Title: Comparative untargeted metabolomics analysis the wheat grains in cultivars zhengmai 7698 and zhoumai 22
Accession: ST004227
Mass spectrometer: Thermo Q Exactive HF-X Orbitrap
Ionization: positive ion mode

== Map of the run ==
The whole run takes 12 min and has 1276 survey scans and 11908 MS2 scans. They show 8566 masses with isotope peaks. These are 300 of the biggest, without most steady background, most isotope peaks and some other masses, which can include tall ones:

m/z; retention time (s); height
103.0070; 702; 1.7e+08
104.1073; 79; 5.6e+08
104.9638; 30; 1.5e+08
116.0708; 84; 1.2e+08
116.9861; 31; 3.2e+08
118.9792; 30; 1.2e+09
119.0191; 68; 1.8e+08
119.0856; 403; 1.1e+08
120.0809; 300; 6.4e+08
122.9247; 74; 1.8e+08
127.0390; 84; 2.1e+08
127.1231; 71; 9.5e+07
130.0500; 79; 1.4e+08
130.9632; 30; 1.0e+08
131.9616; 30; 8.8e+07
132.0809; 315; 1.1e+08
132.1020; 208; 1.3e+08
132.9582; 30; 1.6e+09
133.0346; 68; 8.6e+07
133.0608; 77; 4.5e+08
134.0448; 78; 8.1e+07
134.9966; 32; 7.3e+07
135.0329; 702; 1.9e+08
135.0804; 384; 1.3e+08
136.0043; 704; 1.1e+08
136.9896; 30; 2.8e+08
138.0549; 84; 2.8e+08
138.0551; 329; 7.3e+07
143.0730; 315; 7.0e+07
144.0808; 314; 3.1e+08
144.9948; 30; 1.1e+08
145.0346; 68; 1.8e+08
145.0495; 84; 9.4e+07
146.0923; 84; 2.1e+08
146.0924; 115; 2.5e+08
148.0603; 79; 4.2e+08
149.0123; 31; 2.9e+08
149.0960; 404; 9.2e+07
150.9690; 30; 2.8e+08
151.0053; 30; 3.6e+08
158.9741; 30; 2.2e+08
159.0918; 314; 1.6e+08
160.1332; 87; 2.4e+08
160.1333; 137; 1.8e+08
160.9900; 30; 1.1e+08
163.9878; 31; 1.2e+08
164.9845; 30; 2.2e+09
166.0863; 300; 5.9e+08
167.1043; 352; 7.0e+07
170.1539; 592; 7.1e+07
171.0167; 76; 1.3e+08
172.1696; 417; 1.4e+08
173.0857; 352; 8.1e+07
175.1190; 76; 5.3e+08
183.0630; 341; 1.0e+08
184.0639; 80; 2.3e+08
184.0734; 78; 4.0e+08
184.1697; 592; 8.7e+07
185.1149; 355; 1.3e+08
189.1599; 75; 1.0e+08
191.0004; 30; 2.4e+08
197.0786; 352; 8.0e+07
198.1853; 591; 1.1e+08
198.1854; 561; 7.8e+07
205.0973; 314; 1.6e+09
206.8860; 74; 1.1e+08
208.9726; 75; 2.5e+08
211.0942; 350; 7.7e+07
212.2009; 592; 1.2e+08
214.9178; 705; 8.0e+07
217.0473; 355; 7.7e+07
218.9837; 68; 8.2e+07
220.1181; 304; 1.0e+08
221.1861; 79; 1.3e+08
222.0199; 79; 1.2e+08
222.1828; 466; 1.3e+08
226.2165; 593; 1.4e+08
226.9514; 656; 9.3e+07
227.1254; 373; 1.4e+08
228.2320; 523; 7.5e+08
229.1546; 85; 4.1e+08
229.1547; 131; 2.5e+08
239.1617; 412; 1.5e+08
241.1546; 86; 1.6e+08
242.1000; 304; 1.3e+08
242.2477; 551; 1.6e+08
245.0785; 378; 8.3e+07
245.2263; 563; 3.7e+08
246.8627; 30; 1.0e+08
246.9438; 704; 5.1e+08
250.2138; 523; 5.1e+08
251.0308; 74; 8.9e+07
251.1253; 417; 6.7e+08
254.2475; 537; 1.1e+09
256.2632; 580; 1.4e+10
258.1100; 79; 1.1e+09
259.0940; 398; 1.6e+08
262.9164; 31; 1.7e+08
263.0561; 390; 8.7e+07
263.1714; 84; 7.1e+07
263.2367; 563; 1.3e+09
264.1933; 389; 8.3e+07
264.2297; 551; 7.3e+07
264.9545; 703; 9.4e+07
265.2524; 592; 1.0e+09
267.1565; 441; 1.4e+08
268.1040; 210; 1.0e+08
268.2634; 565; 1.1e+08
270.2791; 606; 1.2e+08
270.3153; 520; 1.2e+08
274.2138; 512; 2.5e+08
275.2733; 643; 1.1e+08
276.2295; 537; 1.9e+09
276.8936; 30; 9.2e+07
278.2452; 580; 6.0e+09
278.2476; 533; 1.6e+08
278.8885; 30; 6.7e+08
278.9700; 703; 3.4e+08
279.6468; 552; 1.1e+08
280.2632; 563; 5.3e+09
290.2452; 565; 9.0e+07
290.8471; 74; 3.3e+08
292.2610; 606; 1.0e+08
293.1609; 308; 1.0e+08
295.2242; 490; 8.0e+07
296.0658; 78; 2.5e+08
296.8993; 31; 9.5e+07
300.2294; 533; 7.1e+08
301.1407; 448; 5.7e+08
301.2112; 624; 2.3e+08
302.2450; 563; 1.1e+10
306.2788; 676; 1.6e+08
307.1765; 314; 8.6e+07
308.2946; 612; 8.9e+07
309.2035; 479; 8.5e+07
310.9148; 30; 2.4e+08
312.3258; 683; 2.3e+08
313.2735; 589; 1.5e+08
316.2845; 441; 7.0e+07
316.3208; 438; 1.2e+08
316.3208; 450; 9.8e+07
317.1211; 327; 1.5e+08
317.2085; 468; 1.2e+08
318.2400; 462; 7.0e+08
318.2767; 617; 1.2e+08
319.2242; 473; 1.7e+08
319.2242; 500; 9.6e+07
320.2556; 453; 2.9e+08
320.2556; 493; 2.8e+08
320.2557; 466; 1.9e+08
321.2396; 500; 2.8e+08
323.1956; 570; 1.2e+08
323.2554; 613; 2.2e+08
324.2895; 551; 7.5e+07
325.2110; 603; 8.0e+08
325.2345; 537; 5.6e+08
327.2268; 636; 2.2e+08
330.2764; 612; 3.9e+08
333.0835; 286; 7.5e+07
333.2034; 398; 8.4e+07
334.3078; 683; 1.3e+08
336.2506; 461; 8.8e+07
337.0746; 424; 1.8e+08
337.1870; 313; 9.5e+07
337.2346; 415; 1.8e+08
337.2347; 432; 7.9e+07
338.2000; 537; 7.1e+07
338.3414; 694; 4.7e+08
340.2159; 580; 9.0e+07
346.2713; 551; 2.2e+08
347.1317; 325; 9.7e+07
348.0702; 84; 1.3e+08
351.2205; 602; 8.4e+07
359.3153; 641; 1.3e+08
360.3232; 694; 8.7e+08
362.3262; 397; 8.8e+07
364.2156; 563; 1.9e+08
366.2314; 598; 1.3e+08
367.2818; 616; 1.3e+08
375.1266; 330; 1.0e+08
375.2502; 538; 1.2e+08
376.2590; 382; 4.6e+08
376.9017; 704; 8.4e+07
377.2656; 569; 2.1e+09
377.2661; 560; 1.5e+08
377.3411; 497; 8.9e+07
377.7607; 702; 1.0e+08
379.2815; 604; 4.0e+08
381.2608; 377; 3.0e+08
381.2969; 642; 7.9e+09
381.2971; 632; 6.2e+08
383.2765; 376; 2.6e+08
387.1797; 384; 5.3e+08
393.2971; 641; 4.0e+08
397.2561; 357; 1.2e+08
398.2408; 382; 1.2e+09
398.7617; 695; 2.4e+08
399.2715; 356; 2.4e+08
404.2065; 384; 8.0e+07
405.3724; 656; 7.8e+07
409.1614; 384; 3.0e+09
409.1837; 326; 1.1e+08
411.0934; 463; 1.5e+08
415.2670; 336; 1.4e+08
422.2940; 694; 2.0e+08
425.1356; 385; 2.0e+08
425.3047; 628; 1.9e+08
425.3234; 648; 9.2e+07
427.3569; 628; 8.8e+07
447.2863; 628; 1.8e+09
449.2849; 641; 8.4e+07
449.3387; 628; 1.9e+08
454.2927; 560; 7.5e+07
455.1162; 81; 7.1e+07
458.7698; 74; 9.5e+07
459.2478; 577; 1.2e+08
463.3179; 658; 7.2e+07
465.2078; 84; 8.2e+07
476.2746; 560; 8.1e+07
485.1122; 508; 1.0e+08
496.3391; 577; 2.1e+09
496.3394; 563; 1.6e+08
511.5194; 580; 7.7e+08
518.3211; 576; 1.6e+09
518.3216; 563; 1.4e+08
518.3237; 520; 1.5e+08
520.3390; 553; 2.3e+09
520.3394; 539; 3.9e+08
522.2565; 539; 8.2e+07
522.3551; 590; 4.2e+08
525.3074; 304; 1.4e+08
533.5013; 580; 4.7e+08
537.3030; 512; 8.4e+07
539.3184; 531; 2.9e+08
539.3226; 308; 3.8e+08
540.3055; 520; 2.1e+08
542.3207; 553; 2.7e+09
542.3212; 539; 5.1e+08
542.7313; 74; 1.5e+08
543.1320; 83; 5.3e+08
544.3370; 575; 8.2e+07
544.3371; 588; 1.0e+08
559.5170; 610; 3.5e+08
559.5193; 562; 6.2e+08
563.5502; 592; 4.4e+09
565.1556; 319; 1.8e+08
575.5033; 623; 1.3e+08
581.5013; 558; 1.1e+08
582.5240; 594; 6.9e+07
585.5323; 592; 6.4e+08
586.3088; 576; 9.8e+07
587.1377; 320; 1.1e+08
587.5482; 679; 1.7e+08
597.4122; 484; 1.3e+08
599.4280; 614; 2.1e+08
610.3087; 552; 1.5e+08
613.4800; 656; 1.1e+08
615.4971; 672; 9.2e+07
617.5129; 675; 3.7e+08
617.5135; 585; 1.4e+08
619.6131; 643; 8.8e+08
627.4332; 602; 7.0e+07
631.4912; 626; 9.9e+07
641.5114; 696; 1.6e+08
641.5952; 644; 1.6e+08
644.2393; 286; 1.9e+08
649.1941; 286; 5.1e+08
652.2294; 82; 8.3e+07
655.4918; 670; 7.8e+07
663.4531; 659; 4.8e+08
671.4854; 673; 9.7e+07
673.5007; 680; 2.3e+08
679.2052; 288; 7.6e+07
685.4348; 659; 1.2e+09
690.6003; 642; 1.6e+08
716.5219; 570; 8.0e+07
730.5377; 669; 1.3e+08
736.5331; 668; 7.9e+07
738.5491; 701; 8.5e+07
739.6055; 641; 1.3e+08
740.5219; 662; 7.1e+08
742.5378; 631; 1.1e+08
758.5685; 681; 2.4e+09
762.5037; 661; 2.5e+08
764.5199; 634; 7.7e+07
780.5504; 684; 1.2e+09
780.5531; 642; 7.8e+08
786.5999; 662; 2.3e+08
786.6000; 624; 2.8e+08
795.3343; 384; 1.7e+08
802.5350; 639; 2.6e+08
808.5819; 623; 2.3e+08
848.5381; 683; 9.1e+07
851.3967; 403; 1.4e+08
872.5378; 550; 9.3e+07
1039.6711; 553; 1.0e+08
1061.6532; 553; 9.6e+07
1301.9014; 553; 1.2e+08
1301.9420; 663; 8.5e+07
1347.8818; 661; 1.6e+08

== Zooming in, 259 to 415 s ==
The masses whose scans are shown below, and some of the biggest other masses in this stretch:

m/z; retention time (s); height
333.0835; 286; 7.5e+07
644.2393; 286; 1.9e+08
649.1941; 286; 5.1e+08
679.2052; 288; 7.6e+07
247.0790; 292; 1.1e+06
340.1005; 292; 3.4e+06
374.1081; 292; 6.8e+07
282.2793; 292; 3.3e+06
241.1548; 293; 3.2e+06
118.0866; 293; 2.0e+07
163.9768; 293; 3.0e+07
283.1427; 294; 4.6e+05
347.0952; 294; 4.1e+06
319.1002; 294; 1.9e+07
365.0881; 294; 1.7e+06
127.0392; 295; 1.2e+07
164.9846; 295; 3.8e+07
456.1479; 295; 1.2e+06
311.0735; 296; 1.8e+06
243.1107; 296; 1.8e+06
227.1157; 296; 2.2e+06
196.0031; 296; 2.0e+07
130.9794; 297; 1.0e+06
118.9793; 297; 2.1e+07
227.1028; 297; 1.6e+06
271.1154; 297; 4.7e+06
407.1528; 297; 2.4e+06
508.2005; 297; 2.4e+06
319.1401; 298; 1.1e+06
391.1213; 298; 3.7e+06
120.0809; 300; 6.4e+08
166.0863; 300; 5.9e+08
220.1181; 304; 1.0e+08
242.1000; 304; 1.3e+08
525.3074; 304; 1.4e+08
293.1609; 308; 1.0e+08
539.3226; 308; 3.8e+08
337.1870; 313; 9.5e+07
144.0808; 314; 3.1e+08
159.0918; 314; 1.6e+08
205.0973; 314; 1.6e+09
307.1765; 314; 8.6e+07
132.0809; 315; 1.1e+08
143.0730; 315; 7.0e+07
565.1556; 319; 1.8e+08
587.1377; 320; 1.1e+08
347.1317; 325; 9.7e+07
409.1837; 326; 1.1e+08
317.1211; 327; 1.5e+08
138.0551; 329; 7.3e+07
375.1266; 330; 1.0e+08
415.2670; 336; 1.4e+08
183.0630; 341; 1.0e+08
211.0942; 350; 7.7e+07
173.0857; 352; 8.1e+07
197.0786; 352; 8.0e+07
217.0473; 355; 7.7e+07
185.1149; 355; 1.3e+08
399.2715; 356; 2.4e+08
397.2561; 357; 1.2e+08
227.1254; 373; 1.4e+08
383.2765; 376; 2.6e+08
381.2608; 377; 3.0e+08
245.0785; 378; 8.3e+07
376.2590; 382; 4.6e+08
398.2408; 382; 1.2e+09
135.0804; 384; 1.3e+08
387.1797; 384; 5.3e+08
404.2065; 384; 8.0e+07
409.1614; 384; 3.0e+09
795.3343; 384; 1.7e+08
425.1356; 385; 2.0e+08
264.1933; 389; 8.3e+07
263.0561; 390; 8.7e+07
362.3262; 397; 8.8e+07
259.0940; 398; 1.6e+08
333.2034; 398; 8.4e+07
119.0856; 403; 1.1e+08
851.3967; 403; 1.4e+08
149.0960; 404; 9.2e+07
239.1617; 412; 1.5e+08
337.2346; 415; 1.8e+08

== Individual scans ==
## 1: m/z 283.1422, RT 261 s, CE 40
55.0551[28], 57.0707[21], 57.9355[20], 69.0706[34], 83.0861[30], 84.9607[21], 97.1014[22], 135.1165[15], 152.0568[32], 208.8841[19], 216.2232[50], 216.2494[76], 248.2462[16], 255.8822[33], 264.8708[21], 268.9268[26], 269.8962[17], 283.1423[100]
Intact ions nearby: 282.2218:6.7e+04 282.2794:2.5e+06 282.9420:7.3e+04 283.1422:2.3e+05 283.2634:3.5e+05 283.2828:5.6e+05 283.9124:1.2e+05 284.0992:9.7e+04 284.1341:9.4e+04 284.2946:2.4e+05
By mass alone: 135.1165 C10H15+, 97.1014 C7H13+, 83.0861 C6H11+, 69.0706 C5H9+, 57.0707 C4H9+, 55.0551 C4H7+. The spectrum may be mixed.

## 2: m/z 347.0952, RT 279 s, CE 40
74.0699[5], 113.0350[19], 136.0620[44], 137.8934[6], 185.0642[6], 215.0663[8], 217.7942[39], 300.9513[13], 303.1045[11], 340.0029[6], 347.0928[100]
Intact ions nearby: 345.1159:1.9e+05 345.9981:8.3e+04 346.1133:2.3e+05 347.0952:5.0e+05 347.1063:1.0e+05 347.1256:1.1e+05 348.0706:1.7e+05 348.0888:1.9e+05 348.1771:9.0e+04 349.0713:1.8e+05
By mass alone: 136.0620 C5H6N5+, 113.0350 C4H5N2O2+.

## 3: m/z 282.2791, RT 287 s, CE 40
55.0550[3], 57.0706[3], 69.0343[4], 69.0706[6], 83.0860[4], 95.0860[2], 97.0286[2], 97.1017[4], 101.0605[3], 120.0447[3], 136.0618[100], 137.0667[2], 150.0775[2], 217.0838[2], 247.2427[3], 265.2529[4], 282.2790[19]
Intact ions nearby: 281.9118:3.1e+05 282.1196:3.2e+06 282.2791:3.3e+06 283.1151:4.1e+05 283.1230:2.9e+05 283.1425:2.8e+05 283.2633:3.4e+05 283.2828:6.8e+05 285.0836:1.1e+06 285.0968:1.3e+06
Best ion formula, uncertain: C18H36NO+. Some main peaks are unassigned, so the spectrum may be mixed. The spectrum may be mixed.

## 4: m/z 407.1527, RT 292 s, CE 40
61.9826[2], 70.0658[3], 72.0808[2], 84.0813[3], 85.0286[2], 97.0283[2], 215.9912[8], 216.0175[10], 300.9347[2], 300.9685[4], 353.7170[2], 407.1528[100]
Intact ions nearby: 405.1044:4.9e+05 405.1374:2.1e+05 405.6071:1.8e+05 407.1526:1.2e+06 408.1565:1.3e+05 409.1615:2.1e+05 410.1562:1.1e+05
By mass alone: 85.0286 C4H5O2+, 84.0813 C5H10N+, 72.0808 C4H10N+, 70.0658 C4H8N+.

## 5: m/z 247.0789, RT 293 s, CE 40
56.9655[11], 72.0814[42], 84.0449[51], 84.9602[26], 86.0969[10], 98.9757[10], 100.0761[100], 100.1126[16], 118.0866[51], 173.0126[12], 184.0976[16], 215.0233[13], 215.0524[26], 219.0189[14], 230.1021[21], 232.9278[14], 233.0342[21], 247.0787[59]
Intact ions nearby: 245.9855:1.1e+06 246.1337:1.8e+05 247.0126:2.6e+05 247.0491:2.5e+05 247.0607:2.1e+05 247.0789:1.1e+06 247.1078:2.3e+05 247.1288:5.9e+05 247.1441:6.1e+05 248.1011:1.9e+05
By mass alone: 100.0761 C5H10NO+, 84.0449 C4H6NO+, 72.0814 C4H10N+. The spectrum may be mixed.

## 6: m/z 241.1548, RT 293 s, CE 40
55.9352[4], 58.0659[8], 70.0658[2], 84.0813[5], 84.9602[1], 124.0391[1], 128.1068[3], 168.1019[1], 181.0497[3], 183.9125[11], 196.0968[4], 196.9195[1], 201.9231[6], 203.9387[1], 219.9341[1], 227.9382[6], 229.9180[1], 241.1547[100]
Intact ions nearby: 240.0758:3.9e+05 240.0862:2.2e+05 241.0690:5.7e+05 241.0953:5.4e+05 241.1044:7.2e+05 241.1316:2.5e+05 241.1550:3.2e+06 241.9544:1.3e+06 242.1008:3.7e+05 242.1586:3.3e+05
Best ion formula, uncertain: C12H21N2O3+.

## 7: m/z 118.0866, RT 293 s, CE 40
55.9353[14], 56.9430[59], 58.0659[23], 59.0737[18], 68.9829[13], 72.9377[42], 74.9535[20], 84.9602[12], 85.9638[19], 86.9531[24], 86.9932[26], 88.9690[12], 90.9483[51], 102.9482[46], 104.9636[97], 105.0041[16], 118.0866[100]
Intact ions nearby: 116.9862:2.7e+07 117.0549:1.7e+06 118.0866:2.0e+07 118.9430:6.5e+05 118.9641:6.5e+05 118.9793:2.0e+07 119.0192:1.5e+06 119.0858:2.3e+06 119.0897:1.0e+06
Ion formula C5H12NO2+; adduct and structure open. May be an in-source fragment. Some main peaks are unassigned, so the spectrum may be mixed.

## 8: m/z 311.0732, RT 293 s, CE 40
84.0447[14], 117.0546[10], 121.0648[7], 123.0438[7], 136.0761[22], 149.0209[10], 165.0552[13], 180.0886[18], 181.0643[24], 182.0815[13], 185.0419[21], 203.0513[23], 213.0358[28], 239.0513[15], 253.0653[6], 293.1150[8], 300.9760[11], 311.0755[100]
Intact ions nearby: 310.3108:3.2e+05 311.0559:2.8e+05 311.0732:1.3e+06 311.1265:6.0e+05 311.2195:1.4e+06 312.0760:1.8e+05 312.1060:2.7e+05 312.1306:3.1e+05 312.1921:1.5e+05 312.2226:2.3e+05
Losses from the precursor: C6H10O5 to 149.0209. By mass alone: 117.0546 C5H9O3+, 84.0447 C4H6NO+. The spectrum may be mixed.

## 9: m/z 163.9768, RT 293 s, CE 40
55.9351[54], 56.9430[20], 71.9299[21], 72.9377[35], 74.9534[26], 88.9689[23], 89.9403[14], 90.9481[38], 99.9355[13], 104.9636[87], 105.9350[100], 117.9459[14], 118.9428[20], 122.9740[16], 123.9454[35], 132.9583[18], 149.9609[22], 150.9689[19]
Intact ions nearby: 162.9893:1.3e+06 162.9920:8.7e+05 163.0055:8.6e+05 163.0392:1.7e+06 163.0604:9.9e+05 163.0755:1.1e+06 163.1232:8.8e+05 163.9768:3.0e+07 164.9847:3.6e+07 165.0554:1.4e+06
Likely inorganic or metal-containing ion. (p = 0.80)

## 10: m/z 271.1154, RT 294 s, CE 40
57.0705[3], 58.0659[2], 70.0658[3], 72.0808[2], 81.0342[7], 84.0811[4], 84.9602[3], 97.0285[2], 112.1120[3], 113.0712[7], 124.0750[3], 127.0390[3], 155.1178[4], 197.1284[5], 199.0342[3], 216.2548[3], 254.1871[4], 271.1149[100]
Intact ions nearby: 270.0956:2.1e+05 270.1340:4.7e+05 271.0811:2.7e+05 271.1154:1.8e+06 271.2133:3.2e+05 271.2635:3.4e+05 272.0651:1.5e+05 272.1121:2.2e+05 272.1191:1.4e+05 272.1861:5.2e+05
By mass alone: 113.0712 C5H9N2O+, 112.1120 C7H14N+, 84.0811 C5H10N+, 81.0342 C5H5O+, 72.0808 C4H10N+, 70.0658 C4H8N+, 58.0659 C3H8N+, 57.0705 C4H9+. Formula candidates: C9H15N6O4+ 0.10.

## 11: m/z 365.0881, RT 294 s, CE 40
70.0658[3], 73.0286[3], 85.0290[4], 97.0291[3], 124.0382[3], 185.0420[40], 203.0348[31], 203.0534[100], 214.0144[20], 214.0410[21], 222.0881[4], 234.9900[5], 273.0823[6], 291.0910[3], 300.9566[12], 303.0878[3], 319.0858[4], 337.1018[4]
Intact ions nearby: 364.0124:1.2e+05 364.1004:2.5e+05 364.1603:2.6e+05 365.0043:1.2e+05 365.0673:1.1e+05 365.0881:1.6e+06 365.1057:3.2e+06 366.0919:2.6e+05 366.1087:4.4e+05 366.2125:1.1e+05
Best ion formula, uncertain: C12H22NaO9S+. (p = 0.51) The spectrum may be mixed.
Peak formulas, by exact mass:
  234.9900 C5H8NaO7S+
  203.0534 C6H12NaO6+
  203.0348 C6H12NaO4S+

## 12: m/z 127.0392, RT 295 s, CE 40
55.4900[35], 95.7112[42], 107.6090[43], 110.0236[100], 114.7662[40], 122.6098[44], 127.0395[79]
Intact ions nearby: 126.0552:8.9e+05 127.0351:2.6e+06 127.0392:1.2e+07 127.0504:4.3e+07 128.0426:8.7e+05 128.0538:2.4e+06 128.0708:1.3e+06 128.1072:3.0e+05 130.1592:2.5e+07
Best ion formula, uncertain: C6H7O3+. May be an in-source fragment. The spectrum may be mixed.

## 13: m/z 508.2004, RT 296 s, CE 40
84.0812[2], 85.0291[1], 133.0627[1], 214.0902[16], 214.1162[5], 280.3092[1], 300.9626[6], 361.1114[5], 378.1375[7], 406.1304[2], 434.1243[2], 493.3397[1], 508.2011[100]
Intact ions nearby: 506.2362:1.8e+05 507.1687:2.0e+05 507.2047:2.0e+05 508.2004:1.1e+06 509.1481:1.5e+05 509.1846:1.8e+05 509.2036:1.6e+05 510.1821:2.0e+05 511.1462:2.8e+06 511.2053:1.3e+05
By mass alone: 85.0291 C4H5O2+, 84.0812 C5H10N+.

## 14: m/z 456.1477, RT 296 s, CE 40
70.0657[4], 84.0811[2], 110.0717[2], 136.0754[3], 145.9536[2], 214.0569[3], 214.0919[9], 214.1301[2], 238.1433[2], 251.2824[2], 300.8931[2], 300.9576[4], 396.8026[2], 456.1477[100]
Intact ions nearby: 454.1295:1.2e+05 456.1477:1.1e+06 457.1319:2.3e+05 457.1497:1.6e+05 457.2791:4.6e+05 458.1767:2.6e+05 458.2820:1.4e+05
By mass alone: 110.0717 C5H8N3+, 84.0811 C5H10N+, 70.0657 C4H8N+.

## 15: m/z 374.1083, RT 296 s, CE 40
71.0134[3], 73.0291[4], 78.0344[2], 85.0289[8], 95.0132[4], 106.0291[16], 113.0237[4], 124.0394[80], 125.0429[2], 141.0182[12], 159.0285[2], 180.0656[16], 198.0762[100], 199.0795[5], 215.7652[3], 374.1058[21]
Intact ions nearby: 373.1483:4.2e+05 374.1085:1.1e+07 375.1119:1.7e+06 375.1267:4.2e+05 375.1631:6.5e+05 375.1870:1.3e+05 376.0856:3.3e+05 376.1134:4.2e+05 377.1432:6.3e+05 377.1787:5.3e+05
Ion formula C15H20NO10+; adduct and structure open. (p = 1.00). Likely class: Organooxygen compounds.
Peak formulas, by exact mass:
  374.1058 C15H20NO10+ precursor
  198.0762 C9H12NO4+
  180.0656 C9H10NO3+
  141.0182 C6H5O4+
  124.0394 C6H6NO2+
  113.0237 C5H5O3+
  106.0291 C6H4NO+
  95.0132 C5H3O2+
  85.0289 C4H5O2+

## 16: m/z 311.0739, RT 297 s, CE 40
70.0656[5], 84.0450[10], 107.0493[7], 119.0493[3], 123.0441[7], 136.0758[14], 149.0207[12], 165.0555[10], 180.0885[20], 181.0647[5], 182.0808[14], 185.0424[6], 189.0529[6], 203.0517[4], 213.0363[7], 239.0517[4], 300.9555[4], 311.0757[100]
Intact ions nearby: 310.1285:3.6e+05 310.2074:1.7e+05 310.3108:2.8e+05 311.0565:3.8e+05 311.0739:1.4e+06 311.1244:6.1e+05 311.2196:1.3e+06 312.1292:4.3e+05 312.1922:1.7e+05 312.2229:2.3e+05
Losses from the precursor: C6H10O5 to 149.0207. By mass alone: 84.0450 C4H6NO+, 70.0656 C4H8N+. The spectrum may be mixed.

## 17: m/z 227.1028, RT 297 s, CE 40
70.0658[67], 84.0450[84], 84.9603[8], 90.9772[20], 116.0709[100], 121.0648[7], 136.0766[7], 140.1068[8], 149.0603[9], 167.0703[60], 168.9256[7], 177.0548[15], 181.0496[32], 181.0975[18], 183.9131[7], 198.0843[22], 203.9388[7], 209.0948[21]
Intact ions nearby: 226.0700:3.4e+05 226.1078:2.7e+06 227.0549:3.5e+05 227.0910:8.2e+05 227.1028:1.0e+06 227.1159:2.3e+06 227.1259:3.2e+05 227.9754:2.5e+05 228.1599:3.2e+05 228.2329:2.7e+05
Ion C10H15N2O4+, likely [M+H]+ of C10H14N2O4; structure open. (p = 0.86) The spectrum may be mixed.
Peak formulas, by exact mass:
  181.0975 C9H13N2O2+
  181.0496 C9H9O4+
  167.0703 C9H11O3+
  149.0603 C9H9O2+
  140.1068 C8H14NO+
  136.0766 C8H10NO+
  121.0648 C8H9O+
  116.0709 C5H10NO2+
  84.0450 C4H6NO+
  70.0658 C4H8N+
Structure candidates for C10H14N2O4 [M+H]+, most likely first:
  PyroGlu-Pro, O=C1CCC(C(=O)N2CCCC2C(=O)O)N1 (0.10)
  something else (0.90)

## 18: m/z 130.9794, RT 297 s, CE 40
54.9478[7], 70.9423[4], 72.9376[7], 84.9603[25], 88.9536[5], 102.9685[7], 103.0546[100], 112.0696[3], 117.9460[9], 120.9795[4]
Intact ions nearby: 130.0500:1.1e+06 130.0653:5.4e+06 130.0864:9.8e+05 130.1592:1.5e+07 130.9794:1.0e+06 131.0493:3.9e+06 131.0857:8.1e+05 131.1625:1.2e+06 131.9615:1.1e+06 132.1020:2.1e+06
Likely inorganic or metal-containing ion. (p = 0.80) The spectrum may be mixed.

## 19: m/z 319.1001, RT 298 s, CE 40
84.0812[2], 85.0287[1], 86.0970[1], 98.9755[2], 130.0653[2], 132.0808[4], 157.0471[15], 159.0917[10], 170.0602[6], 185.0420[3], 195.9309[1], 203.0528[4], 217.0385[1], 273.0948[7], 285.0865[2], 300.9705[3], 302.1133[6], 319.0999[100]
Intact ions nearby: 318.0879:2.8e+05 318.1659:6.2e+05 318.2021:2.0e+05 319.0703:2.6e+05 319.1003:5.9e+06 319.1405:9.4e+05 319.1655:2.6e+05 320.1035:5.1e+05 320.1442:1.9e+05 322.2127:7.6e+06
Losses from the precursor: CH2O2 to 273.0948, C6H10O5 to 157.0471. By mass alone: 86.0970 C5H12N+, 85.0287 C4H5O2+, 84.0812 C5H10N+.

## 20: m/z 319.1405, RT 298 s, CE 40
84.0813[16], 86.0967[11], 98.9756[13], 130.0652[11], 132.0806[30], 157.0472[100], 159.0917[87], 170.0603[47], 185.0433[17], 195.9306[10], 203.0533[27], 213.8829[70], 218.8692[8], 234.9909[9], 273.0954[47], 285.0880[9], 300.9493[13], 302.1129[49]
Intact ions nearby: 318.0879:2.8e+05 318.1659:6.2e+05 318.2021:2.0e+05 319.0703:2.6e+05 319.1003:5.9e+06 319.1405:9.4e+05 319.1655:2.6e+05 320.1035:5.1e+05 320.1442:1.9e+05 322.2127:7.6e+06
Ion formula C15H19N4O4+; adduct and structure open. The spectrum may be mixed.

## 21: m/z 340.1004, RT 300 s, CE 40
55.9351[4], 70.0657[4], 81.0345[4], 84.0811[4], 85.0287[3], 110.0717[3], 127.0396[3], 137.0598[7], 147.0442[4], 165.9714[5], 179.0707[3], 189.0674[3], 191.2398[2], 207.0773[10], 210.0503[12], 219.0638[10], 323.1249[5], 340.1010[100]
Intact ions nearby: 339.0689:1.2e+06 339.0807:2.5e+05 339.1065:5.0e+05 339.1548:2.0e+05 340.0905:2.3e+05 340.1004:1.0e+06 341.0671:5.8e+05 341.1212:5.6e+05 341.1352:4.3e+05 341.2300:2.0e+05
By mass alone: 127.0396 C6H7O3+, 110.0717 C5H8N3+, 85.0287 C4H5O2+, 84.0811 C5H10N+, 81.0345 C5H5O+, 70.0657 C4H8N+.

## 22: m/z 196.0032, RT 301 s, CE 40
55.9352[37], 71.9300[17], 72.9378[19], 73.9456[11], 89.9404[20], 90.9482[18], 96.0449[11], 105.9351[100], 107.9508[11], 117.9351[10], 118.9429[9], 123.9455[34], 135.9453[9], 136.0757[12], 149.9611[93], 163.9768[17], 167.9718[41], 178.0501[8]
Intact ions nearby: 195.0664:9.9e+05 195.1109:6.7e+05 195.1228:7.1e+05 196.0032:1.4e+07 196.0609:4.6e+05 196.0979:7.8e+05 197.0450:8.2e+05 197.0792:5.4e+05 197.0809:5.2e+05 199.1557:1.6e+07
Likely inorganic or metal-containing ion. (p = 0.80)

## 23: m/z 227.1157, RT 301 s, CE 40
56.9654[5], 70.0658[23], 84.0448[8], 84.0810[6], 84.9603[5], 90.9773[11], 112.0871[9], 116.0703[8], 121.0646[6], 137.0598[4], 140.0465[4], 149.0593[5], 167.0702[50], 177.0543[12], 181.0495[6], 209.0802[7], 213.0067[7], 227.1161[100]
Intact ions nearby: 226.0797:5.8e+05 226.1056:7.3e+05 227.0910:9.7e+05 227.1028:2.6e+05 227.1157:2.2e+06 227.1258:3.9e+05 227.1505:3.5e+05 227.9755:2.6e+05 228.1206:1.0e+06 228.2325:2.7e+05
By mass alone: 112.0871 C5H10N3+, 84.0810 C5H10N+, 84.0448 C4H6NO+, 70.0658 C4H8N+. The spectrum may be mixed.

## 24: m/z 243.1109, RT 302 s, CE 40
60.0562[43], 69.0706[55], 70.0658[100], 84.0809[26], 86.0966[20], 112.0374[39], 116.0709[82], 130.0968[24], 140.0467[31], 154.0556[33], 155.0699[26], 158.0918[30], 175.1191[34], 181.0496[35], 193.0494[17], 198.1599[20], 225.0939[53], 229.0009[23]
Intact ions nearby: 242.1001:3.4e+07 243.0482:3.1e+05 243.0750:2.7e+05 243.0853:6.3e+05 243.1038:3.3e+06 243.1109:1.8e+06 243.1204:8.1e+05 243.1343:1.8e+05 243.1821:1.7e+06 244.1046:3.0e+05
By mass alone: 116.0709 C5H10NO2+, 86.0966 C5H12N+, 84.0809 C5H10N+, 70.0658 C4H8N+, 69.0706 C5H9+. The spectrum may be mixed.

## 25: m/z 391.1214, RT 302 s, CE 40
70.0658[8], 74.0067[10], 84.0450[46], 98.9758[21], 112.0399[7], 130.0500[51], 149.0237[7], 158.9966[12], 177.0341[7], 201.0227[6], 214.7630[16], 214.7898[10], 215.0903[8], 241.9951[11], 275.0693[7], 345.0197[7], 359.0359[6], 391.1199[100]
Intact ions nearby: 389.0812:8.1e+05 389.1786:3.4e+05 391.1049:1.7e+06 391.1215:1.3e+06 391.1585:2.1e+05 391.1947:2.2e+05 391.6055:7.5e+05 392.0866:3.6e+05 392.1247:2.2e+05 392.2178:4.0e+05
By mass alone: 130.0500 C5H8NO3+, 112.0399 C5H6NO2+, 84.0450 C4H6NO+, 70.0658 C4H8N+. The spectrum may be mixed.

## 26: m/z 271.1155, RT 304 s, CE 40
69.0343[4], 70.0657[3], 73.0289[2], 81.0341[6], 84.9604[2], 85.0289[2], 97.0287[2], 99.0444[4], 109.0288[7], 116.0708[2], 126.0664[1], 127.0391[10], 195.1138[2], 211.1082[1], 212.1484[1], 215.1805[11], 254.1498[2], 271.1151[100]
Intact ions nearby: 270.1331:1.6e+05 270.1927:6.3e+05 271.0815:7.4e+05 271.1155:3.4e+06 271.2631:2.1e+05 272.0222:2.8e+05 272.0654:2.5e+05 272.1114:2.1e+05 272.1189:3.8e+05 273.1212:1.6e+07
By mass alone: 126.0664 C5H8N3O+, 116.0708 C5H10NO2+, 99.0444 C5H7O2+, 85.0289 C4H5O2+, 81.0341 C5H5O+, 73.0289 C3H5O2+, 70.0657 C4H8N+, 69.0343 C4H5O+.

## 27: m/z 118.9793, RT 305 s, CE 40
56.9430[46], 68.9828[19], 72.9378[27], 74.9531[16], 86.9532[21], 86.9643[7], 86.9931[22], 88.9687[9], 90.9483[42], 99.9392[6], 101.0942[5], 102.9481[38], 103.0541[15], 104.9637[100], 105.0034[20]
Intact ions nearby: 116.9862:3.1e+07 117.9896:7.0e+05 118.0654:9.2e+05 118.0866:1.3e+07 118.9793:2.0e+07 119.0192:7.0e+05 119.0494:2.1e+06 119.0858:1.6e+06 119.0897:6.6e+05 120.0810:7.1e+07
Likely inorganic or metal-containing ion. (p = 0.80)

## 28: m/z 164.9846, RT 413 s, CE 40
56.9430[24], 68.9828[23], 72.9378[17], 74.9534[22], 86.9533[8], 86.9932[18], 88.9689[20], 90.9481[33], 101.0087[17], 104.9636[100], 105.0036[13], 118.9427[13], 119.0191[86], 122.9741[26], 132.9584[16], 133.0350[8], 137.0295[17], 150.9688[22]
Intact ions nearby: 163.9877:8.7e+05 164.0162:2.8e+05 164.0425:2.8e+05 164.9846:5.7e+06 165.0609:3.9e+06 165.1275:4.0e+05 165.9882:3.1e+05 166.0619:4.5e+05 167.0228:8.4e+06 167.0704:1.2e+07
Likely inorganic or metal-containing ion. (p = 0.80)

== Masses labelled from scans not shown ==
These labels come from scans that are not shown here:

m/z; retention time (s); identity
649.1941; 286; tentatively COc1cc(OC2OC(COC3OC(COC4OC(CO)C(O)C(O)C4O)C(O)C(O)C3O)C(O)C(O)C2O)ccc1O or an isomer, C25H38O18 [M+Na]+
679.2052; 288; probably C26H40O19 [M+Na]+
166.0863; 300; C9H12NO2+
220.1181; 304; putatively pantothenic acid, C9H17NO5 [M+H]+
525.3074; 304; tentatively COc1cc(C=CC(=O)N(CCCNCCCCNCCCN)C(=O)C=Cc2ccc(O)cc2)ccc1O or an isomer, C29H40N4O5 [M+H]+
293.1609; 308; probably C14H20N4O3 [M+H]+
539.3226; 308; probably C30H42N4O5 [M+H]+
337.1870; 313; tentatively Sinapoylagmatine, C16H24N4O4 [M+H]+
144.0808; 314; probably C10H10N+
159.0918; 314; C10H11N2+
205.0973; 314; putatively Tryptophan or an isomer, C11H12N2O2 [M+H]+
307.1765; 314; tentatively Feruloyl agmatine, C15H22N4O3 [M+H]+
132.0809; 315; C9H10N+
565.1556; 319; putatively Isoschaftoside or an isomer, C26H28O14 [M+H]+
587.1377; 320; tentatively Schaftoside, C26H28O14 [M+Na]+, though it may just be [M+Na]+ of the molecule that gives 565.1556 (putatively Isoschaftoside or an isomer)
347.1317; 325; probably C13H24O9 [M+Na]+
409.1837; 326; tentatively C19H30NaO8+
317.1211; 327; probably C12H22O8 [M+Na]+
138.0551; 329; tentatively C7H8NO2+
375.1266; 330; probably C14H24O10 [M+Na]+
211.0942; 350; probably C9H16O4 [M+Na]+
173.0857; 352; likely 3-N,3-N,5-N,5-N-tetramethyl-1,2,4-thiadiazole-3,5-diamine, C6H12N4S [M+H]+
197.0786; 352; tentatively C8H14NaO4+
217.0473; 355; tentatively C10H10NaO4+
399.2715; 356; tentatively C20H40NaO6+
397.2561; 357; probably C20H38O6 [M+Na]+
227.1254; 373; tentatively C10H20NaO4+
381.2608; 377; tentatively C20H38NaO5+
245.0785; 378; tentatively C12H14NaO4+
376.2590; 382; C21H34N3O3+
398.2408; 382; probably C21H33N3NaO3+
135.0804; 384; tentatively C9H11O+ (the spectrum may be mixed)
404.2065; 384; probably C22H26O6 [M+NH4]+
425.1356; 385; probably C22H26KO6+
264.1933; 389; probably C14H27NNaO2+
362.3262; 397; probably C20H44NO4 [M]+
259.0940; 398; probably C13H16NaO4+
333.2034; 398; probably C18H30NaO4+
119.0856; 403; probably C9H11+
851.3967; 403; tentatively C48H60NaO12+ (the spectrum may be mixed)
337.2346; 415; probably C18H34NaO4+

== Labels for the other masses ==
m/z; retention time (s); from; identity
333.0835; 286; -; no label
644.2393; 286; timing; probably [M+NH4]+ of the molecule that gives 649.1941 (C25H38O18)
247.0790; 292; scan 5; no label
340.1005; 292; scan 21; no label
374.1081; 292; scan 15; C15H20NO10+
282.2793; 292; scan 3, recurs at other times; tentatively C18H36NO+ (the spectrum may be mixed) (perhaps background, or a peak's tail)
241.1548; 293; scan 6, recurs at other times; tentatively C12H21N2O3+ (perhaps background, or a peak's tail)
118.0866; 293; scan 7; probably C5H12NO2+ (the spectrum may be mixed)
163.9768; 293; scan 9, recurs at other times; probably an inorganic or metal-containing ion (perhaps background, or a peak's tail)
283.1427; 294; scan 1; no label
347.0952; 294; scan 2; no label
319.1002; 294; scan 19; no label
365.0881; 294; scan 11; tentatively C12H22NaO9S+ (the spectrum may be mixed)
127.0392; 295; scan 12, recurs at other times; tentatively C6H7O3+ (the spectrum may be mixed) (perhaps background, or a peak's tail)
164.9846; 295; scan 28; probably an inorganic or metal-containing ion
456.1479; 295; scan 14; no label
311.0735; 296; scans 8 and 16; no label
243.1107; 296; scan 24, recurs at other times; no label (perhaps background, or a peak's tail)
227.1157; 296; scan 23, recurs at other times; no label (perhaps background, or a peak's tail)
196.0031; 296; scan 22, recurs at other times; probably an inorganic or metal-containing ion (perhaps background, or a peak's tail)
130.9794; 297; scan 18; probably an inorganic or metal-containing ion
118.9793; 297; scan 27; probably an inorganic or metal-containing ion
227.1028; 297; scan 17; probably C10H14N2O4 [M+H]+ (the spectrum may be mixed)
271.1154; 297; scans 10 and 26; no label
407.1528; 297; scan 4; no label
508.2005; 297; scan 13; no label
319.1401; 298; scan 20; probably C15H19N4O4+ (the spectrum may be mixed)
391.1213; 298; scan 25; no label
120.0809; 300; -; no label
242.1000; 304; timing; probably [M+Na]+ of the molecule that gives 220.1181 (putatively pantothenic acid)
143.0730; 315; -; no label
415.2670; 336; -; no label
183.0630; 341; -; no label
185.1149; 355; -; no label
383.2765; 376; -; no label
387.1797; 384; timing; probably [M+H]+ of the molecule that gives 404.2065 (C22H26O6)
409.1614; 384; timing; probably [M+Na]+ of the molecule that gives 404.2065 (C22H26O6)
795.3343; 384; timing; probably [2M+Na]+ of the molecule that gives 404.2065 (C22H26O6)
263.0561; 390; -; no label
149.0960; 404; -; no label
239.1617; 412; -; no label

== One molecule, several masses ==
- At 286 s, 2 masses probably come from one molecule, tentatively COc1cc(OC2OC(COC3OC(COC4OC(CO)C(O)C(O)C4O)C(O)C(O)C3O)C(O)C(O)C2O)ccc1O or an isomer (C25H38O18): 649.1941 [M+Na]+ and 644.2393 [M+NH4]+.
- At 304 s, 2 masses probably come from one molecule, putatively pantothenic acid (C9H17NO5): 220.1181 [M+H]+ and 242.1000 [M+Na]+.
- At 384 s, 4 masses probably come from one molecule, C22H26O6: 404.2065 [M+NH4]+, 387.1797 [M+H]+, 409.1614 [M+Na]+ and 795.3343 [2M+Na]+.